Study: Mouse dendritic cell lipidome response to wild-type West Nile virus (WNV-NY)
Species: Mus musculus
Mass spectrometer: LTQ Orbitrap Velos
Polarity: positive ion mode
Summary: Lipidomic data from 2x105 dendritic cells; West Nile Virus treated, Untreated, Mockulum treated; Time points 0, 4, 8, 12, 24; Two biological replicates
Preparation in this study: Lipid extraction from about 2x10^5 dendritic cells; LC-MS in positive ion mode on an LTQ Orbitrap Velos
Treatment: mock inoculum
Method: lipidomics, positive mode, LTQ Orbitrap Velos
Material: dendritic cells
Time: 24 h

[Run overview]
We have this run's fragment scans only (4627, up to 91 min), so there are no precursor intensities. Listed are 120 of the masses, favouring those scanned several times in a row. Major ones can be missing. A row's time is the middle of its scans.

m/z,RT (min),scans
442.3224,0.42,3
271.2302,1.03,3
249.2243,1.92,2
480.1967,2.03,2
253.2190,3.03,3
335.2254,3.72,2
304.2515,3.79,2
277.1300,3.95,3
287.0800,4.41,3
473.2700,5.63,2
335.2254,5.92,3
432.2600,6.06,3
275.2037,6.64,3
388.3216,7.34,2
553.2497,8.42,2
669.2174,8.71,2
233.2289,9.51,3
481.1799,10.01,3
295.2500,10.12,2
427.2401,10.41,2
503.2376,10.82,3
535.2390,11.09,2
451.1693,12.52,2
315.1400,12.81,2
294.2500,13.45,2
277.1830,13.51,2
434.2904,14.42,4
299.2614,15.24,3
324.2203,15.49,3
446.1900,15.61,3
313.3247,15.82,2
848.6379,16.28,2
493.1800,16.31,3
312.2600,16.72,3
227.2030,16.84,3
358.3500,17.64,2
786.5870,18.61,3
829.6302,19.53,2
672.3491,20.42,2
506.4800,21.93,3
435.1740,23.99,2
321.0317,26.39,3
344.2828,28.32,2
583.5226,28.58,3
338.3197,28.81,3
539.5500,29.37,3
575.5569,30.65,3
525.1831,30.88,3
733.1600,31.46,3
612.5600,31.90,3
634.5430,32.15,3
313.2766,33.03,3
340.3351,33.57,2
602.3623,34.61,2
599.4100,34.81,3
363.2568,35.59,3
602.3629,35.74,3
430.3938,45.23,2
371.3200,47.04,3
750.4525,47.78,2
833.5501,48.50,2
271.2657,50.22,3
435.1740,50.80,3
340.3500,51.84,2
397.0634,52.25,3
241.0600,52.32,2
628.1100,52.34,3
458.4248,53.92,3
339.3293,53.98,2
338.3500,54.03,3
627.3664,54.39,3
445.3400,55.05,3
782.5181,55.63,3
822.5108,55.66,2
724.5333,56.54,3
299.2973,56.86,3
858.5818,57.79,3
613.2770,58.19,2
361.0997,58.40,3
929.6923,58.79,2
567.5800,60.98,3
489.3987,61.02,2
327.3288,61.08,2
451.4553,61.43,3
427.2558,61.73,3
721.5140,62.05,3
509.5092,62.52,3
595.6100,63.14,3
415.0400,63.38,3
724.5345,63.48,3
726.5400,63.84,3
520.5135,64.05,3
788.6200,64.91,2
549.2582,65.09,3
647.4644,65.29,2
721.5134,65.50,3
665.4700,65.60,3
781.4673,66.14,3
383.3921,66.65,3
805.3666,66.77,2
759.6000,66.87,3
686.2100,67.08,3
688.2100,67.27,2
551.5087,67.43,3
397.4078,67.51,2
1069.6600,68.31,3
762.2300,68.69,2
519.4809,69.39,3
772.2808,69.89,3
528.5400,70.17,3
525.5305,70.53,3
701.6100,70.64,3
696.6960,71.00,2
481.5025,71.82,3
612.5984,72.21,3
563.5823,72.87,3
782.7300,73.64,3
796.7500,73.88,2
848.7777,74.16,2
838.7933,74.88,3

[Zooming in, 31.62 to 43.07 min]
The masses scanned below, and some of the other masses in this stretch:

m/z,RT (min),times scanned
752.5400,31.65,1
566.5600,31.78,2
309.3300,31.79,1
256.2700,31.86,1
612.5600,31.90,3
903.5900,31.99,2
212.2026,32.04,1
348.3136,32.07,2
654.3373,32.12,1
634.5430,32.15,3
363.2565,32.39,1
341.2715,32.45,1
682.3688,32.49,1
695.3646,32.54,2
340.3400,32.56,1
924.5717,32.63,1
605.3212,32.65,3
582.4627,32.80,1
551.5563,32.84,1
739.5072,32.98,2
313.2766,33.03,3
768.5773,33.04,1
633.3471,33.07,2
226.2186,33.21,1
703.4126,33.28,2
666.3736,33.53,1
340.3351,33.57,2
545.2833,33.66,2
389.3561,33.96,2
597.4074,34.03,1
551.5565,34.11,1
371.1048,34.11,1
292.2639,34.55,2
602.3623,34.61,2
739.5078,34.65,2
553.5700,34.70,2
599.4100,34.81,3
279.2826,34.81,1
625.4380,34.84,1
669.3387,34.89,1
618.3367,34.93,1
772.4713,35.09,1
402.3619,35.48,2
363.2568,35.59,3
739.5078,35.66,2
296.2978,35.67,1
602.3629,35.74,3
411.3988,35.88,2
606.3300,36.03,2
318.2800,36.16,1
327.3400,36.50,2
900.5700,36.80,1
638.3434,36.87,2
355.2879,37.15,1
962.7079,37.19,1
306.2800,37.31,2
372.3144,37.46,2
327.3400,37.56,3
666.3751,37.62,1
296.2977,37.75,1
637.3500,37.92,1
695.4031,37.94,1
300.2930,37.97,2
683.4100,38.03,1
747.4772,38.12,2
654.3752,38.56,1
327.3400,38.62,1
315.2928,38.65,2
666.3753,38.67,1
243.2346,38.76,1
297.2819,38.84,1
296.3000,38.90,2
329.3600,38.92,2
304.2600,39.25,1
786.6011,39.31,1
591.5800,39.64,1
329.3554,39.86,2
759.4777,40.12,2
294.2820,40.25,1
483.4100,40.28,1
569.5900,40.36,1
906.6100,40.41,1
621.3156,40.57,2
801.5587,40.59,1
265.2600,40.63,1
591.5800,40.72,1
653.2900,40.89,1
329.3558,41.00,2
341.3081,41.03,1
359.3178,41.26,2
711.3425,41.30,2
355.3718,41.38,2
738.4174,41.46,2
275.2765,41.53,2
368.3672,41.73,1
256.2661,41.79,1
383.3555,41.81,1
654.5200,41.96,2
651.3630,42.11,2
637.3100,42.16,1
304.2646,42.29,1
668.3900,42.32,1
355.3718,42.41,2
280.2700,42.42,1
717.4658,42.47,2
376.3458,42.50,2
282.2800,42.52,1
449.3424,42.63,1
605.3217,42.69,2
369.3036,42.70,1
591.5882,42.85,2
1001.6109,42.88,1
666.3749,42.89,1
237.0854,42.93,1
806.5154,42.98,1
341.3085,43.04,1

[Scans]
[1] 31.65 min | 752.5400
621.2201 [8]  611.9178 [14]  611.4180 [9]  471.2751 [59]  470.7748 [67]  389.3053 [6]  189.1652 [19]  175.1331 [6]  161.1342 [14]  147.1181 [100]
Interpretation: By mass alone: 161.1342 C12H17+, 147.1181 C11H15+.

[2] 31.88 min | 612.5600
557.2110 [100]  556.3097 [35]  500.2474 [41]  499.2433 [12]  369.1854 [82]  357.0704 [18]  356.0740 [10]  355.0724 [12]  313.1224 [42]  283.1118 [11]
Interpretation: Ion formula probably C37H74NO5+. This scan alone may not settle the call. Some main peaks are unassigned, so the spectrum may be mixed.

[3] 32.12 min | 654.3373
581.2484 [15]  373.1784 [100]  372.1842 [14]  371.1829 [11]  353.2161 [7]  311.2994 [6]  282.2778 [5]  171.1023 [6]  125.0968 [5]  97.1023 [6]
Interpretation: By mass alone: 125.0968 C8H13O+, 97.1023 C7H13+.

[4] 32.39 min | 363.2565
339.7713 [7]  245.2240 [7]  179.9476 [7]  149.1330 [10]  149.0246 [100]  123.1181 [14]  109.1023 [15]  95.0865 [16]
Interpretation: Likely formula C22H34O4 ([M+H]+, ion C22H35O4+).
Structure candidates for C22H34O4 [M+H]+, most likely first: 9% Diheptyl phthalate, CCCCCCCOC(=O)c1ccccc1C(=O)OCCCCCCC; 5% 2-tetradecoxycarbonylbenzoic acid, CCCCCCCCCCCCCCOC(=O)c1ccccc1C(=O)O; 4% Diisoheptyl phthalate, CC(C)CCCCOC(=O)c1ccccc1C(=O)OCCCCC(C)C; 82% something else
Annotated peaks: 95.0865 C7H11+; 109.1023 C8H13+; 123.1181 C9H15+; 149.0246 C8H5O3+; 149.1330 C11H17+

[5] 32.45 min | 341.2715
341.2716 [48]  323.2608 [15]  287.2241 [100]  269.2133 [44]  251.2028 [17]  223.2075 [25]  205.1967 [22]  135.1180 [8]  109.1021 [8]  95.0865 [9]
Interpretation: Level 4: C20H37O4+.
Annotated peaks: 95.0865 C7H11+; 109.1021 C8H13+; 135.1180 C10H15+; 205.1967 C15H25+; 223.2075 C15H27O+; 251.2028 C16H27O2+ loss of C4H10O2; 269.2133 C16H29O3+ loss of C4H8O; 287.2241 C16H31O4+ loss of C4H6; 323.2608 C20H35O3+ loss of H2O; 341.2716 C20H37O4+ (precursor)

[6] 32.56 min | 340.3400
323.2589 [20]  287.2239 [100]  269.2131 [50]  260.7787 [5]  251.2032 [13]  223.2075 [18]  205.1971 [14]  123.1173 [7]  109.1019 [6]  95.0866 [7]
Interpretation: By mass alone: 109.1019 C8H13+, 95.0866 C7H11+.

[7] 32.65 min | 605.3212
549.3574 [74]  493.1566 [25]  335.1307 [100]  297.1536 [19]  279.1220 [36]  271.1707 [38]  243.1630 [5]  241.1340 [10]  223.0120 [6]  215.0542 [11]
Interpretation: Ion formula C33H51O6P2+; adduct and structure open. This scan alone may not settle the call.

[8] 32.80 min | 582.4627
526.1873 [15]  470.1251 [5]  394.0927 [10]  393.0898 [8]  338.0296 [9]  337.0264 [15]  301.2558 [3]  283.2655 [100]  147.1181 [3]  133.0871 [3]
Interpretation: Tentative formulas, best first: C30H64NO9+, score 0.32.

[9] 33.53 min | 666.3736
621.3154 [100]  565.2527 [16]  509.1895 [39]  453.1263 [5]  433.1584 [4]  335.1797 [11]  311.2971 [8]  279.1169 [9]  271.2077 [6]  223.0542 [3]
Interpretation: Tentative formulas, best first: C29H57NNaO14+, score 0.30. Precursor loses C2H7N to 621.3154.

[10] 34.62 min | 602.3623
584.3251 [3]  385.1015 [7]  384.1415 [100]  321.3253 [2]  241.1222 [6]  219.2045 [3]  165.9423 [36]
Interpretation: Ion formula C34H49N3NaO5+; adduct and structure open. This scan alone may not settle the call.

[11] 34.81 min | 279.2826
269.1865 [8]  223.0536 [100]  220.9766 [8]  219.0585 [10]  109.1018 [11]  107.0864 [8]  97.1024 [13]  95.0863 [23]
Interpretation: By mass alone: 97.1024 C7H13+.

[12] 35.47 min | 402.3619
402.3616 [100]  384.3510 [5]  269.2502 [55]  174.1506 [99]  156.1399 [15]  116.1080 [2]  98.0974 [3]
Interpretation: Likely formula C23H47NO4 ([M+H]+, ion C23H48NO4+).
Annotated peaks: 156.1399 C9H18NO+; 174.1506 C9H20NO2+; 269.2502 C17H33O2+; 384.3510 C23H46NO3+ loss of H2O; 402.3616 C23H48NO4+ (precursor)

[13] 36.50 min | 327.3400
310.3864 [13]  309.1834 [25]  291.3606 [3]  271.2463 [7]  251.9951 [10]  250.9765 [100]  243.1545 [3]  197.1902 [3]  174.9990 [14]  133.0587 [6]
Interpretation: Ion formula C20H43N2O+; adduct and structure open. This scan alone may not settle the call. Some main peaks are unassigned, so the spectrum may be mixed.

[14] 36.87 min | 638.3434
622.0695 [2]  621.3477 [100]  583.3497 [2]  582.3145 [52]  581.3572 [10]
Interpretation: Ion formula probably C33H54NO7P2+. Another ion of the same compound would help confirm this. Some main peaks are unassigned, so the spectrum may be mixed.

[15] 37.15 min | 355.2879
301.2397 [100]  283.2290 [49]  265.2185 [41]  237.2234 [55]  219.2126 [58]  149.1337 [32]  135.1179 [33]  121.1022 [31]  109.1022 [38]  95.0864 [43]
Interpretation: Ion formula C21H39O4+; adduct and structure open.
Structure candidates for C21H38O4 [M+H]+, most likely first: 13% 1,6-dioxacyclotricosane-7,23-dione, O=C1CCCCCCCCCCCCCCCC(=O)OCCCCO1; 87% something else
Annotated peaks: 95.0864 C7H11+; 109.1022 C8H13+; 121.1022 C9H13+; 135.1179 C10H15+; 149.1337 C11H17+; 219.2126 C16H27+; 237.2234 C16H29O+; 265.2185 C17H29O2+ loss of C4H10O2; 283.2290 C17H31O3+ loss of C4H8O; 301.2397 C17H33O4+ loss of C4H6

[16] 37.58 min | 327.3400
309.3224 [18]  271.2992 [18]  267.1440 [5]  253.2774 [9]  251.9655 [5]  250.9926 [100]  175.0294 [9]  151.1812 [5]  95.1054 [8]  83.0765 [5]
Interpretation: Ion formula C20H43N2O+; adduct and structure open. This scan alone may not settle the call. Some main peaks are unassigned, so the spectrum may be mixed.

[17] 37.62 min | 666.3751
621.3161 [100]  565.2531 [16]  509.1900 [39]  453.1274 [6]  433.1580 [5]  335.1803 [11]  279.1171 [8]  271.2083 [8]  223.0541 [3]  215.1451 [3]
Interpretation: Tentative formulas, best first: C35H58NO7P2+, score 0.42. Precursor loses C2H7N to 621.3161.

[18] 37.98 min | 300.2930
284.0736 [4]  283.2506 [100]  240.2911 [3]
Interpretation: Ion formula probably C18H38NO2+.

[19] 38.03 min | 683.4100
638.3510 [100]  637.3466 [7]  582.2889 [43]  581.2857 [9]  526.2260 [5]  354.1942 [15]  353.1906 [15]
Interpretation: Tentative formulas, best first: C35H60N2O9P+, score 0.13. Precursor loses C2H7N to 638.3510.

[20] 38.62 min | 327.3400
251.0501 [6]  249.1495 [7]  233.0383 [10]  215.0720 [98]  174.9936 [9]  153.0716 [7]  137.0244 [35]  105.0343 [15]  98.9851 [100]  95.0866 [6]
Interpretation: By mass alone: 95.0866 C7H11+.

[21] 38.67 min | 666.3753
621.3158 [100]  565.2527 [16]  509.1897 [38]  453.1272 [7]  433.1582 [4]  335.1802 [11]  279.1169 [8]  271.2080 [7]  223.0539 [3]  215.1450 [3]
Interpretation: Tentative formulas, best first: C35H58NO7P2+, score 0.22. Precursor loses C2H7N to 621.3158.

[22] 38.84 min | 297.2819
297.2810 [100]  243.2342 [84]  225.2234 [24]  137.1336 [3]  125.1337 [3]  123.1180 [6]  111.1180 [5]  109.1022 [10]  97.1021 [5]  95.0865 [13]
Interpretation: Ion formula probably C19H37O2+.
Structure candidates for C19H36O2 [M+H]+, most likely first: 14% cyclobutyl pentadecanoate, CCCCCCCCCCCCCCC(=O)OC1CCC1; 86% something else
Annotated peaks: 95.0865 C7H11+; 97.1021 C7H13+; 109.1022 C8H13+; 111.1180 C8H15+; 123.1180 C9H15+; 225.2234 C15H29O+ loss of C4H8O; 243.2342 C15H31O2+ loss of C4H6; 297.2810 C19H37O2+ (precursor)

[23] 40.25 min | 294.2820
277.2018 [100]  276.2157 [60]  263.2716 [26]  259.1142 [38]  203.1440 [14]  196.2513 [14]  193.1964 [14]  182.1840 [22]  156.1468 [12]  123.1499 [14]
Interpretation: Ion formula probably C19H36NO+. Some main peaks are unassigned, so the spectrum may be mixed.

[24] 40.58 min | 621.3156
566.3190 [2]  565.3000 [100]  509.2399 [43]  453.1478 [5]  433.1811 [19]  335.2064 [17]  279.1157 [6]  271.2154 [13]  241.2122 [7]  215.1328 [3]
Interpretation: Ion formula C33H51O7P2+; adduct and structure open. This scan alone may not settle the call.

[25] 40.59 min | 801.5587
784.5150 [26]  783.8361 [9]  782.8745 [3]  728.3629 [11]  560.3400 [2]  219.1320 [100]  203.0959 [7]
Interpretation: Ion formula probably C48H73N4O6+. Another ion of the same compound would help confirm this.

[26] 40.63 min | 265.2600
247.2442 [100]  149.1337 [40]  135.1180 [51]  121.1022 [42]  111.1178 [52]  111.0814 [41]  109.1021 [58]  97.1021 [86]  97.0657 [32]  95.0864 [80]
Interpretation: No confident match or formula.

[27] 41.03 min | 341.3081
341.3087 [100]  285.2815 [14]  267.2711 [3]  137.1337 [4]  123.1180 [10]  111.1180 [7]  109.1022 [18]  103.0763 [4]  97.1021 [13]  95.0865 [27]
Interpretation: Ion formula C21H41O3+; adduct and structure open.
Annotated peaks: 95.0865 C7H11+; 97.1021 C7H13+; 103.0763 C5H11O2+; 109.1022 C8H13+; 111.1180 C8H15+; 123.1180 C9H15+; 137.1337 C10H17+; 267.2711 C18H35O+ loss of C3H6O2; 285.2815 C18H37O2+ loss of C3H4O; 341.3087 C21H41O3+ (precursor)

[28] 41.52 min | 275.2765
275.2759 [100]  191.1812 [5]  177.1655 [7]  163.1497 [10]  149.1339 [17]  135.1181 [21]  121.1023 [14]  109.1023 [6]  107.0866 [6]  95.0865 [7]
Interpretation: Ion formula C20H35+; adduct and structure open.
Annotated peaks: 95.0865 C7H11+; 107.0866 C8H11+; 109.1023 C8H13+; 121.1023 C9H13+; 135.1181 C10H15+; 149.1339 C11H17+; 163.1497 C12H19+; 177.1655 C13H21+ loss of C7H14; 191.1812 C14H23+ loss of C6H12; 275.2759 C20H35+ (precursor)

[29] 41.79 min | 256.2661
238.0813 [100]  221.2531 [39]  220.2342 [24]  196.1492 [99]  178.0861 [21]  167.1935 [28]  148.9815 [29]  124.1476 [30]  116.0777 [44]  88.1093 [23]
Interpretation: Ion formula probably C16H34NO+. This scan alone may not settle the call.

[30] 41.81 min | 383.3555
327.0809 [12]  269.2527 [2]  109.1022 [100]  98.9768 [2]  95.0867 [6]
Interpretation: Ion formula C24H47O3+; adduct and structure open.
Structure candidates for C24H46O3 [M+H]+, most likely first: 5% CCCCCCCCCCCCCCCC(=O)OC(C)C1CCC(O)CC1 (in silico); 5% 4-(oxolan-2-yl)butan-2-yl hexadecanoate, CCCCCCCCCCCCCCCC(=O)OC(C)CCC1CCCO1; 4% 2-octyl-2-(2-octyloxolan-2-yl)oxyoxolane, CCCCCCCCC1(OC2(CCCCCCCC)CCCO2)CCCO1; 86% something else
Annotated peaks: 95.0867 C7H11+; 109.1022 C8H13+

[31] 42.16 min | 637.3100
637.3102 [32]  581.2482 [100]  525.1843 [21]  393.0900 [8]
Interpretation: Tentative formulas, best first: C27H50NaO15+, score 0.43.

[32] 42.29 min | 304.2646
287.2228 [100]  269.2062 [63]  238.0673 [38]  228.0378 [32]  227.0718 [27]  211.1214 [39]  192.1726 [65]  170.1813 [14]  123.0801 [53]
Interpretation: Ion formula probably C18H35NNaO+. Another ion of the same compound would help confirm this.

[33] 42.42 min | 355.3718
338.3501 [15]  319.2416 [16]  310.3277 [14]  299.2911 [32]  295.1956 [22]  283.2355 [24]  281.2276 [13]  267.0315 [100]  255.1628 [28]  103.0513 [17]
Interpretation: Likely siloxane background ion. This scan alone may not settle the call.

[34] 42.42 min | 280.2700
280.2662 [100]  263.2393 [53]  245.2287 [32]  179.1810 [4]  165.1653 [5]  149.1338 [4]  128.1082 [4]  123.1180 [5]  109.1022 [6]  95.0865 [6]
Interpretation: No annotation.

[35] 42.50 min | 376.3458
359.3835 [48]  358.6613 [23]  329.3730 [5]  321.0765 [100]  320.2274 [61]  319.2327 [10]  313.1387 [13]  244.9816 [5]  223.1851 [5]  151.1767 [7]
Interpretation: Ion formula probably C21H46NO4+.

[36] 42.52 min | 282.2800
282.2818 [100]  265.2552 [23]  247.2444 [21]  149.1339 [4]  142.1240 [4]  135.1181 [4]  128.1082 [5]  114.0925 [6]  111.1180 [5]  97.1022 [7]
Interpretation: By mass alone: 142.1240 C8H16NO+, 128.1082 C7H14NO+, 114.0925 C6H12NO+, 111.1180 C8H15+, 97.1022 C7H13+.

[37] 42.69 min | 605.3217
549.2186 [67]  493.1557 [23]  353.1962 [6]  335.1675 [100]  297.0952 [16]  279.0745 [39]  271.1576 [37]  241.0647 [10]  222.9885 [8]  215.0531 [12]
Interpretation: Ion formula C33H51O6P2+; adduct and structure open. This scan alone may not settle the call.

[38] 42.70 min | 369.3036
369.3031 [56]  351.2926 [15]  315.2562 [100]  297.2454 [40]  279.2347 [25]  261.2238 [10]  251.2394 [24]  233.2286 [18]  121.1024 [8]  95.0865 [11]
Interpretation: Ion formula C22H41O4+; adduct and structure open.
Annotated peaks: 95.0865 C7H11+; 121.1024 C9H13+; 233.2286 C17H29+; 251.2394 C17H31O+; 279.2347 C18H31O2+ loss of C4H10O2; 297.2454 C18H33O3+ loss of C4H8O; 315.2562 C18H35O4+ loss of C4H6; 351.2926 C22H39O3+ loss of H2O; 369.3031 C22H41O4+ (precursor)

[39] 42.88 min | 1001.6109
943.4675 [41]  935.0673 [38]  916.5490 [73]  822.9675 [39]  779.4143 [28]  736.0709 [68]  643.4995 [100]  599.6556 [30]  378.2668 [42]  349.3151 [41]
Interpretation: Ion formula probably C52H89O18+. This scan alone may not settle the call. Some main peaks are unassigned, so the spectrum may be mixed.

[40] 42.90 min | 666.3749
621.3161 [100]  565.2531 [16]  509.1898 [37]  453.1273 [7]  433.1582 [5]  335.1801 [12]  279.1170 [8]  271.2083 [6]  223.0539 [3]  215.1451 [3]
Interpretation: Tentative formulas, best first: C35H58NO7P2+, score 0.54. If right, neutral C35H57NO7P2, [M+H]+. Under C35H58NO7P2+: peaks explained: 621.3161 C33H51O7P2+, 565.2531 C29H43O7P2+, 509.1898 C25H35O7P2+, 453.1273 C21H27O7P2+, 433.1582 C19H31O7P2+, 335.1801 C19H28O3P+, 279.1170 C15H20O3P+, 271.2083 C19H27O+. Precursor loses C2H7N to 621.3161.

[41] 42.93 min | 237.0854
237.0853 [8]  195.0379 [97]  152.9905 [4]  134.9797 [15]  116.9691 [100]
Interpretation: Probably not a sample metabolite as such: calcium adduct ion, CaC8H21O3S+.

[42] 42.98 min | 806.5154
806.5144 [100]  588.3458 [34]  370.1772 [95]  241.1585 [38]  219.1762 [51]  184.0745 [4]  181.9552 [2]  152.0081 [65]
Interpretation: Tentatively CC(C)Cc1cc(Cn2c(=O)n(Cc3cc(CC(C)C)c(O)c(C(C)(C)C)c3)c(=O)n(Cc3cc(CC(C)C)c(O)c(C(C)(C)C)c3)c2=O)cc(C(C)(C)C)c1O or a related isomer (C48H69N3O6, [M+Na]+).
Annotated peaks: 152.0081 C3H3N3NaO3+; 219.1762 C15H23O+; 241.1585 C15H22NaO+; 370.1772 C18H25N3NaO4+; 588.3458 C33H47N3NaO5+; 806.5144 C48H69N3NaO6+ (precursor)

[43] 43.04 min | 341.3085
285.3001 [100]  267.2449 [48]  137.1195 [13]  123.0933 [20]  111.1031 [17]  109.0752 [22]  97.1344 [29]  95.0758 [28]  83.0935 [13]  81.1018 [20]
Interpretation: Ion formula probably C21H41O3+. This scan alone may not settle the call. Some main peaks are unassigned, so the spectrum may be mixed.

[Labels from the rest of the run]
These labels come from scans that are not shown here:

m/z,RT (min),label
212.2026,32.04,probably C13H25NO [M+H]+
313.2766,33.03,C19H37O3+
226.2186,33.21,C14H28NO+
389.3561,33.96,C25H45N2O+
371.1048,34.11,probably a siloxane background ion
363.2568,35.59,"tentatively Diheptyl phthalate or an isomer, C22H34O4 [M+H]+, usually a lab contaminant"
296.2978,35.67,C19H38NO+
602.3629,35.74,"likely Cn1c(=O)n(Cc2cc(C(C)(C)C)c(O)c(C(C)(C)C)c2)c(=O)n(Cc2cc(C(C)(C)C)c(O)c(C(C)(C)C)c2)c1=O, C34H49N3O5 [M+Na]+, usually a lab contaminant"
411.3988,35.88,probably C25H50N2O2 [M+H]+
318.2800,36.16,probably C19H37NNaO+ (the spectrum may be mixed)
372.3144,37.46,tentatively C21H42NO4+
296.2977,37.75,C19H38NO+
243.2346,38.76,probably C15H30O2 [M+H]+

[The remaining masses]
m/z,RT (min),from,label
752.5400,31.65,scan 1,unknown
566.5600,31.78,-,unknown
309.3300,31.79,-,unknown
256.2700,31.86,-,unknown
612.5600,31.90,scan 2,tentatively C37H74NO5+ (the spectrum may be mixed)
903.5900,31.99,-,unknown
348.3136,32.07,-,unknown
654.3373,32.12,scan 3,unknown
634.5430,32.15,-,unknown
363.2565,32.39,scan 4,probably C22H34O4 [M+H]+
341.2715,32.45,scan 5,C20H37O4+
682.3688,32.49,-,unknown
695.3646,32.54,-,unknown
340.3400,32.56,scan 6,unknown
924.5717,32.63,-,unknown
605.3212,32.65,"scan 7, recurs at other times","probably C33H51O6P2+ (perhaps background, or a peak's tail)"
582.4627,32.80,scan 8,unknown
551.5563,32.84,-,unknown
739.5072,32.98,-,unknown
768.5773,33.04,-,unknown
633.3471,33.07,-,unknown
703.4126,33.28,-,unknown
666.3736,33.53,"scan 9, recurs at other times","unknown (perhaps background, or a peak's tail)"
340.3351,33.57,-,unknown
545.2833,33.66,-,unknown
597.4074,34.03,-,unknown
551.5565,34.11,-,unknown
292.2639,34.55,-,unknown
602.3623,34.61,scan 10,probably C34H49N3NaO5+
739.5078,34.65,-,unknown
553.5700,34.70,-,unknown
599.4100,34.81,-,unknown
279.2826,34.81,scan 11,unknown
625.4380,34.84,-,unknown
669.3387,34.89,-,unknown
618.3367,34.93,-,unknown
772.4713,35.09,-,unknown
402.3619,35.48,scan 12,probably C23H47NO4 [M+H]+
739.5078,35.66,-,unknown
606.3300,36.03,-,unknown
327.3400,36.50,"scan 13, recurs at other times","probably C20H43N2O+ (the spectrum may be mixed) (perhaps background, or a peak's tail)"
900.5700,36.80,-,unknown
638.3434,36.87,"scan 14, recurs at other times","tentatively C33H54NO7P2+ (the spectrum may be mixed) (perhaps background, or a peak's tail)"
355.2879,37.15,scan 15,C21H39O4+
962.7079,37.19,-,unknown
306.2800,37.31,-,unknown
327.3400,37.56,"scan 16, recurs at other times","probably C20H43N2O+ (the spectrum may be mixed) (perhaps background, or a peak's tail)"
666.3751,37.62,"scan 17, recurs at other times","unknown (perhaps background, or a peak's tail)"
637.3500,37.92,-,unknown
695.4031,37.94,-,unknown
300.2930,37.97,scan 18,tentatively C18H38NO2+
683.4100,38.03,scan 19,unknown
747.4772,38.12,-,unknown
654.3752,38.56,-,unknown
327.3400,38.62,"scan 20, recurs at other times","unknown (perhaps background, or a peak's tail)"
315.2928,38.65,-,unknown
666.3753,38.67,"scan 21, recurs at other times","unknown (perhaps background, or a peak's tail)"
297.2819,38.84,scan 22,tentatively C19H37O2+
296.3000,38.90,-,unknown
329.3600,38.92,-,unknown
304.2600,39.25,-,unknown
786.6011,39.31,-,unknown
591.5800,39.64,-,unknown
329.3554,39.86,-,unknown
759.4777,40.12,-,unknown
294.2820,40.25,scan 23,tentatively C19H36NO+ (the spectrum may be mixed)
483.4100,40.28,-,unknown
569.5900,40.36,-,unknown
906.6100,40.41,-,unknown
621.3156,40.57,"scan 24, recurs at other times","probably C33H51O7P2+ (perhaps background, or a peak's tail)"
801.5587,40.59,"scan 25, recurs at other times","tentatively C48H73N4O6+ (perhaps background, or a peak's tail)"
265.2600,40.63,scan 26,unknown
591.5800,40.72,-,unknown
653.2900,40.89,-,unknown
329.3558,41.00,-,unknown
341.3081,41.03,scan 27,C21H41O3+
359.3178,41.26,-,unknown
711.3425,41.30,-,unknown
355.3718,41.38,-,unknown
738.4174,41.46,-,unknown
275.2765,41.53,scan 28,C20H35+
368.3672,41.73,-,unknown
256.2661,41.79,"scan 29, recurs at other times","tentatively C16H34NO+ (perhaps background, or a peak's tail)"
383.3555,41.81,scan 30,C24H47O3+
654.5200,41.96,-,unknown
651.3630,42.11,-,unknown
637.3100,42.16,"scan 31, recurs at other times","unknown (perhaps background, or a peak's tail)"
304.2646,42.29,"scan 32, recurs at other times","tentatively C18H35NNaO+ (perhaps background, or a peak's tail)"
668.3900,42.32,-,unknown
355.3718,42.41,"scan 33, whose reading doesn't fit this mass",unknown
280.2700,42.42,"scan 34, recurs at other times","unknown (perhaps background, or a peak's tail)"
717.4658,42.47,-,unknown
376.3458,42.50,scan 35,tentatively C21H46NO4+
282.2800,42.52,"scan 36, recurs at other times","unknown (perhaps background, or a peak's tail)"
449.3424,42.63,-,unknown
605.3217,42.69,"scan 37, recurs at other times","probably C33H51O6P2+ (perhaps background, or a peak's tail)"
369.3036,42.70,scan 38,C22H41O4+
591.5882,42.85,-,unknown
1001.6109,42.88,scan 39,tentatively C52H89O18+ (the spectrum may be mixed)
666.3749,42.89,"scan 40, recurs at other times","unknown (perhaps background, or a peak's tail)"
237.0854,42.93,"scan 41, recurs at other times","probably a calcium adduct ion (perhaps background, or a peak's tail)"
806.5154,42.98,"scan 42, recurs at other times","tentatively CC(C)Cc1cc(Cn2c(=O)n(Cc3cc(CC(C)C)c(O)c(C(C)(C)C)c3)c(=O)n(Cc3cc(CC(C)C)c(O)c(C(C)(C)C)c3)c2=O)cc(C(C)(C)C)c1O or an isomer, C48H69N3O6 [M+Na]+, usually a lab contaminant (perhaps background, or a peak's tail)"
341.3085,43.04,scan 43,tentatively C21H41O3+ (the spectrum may be mixed)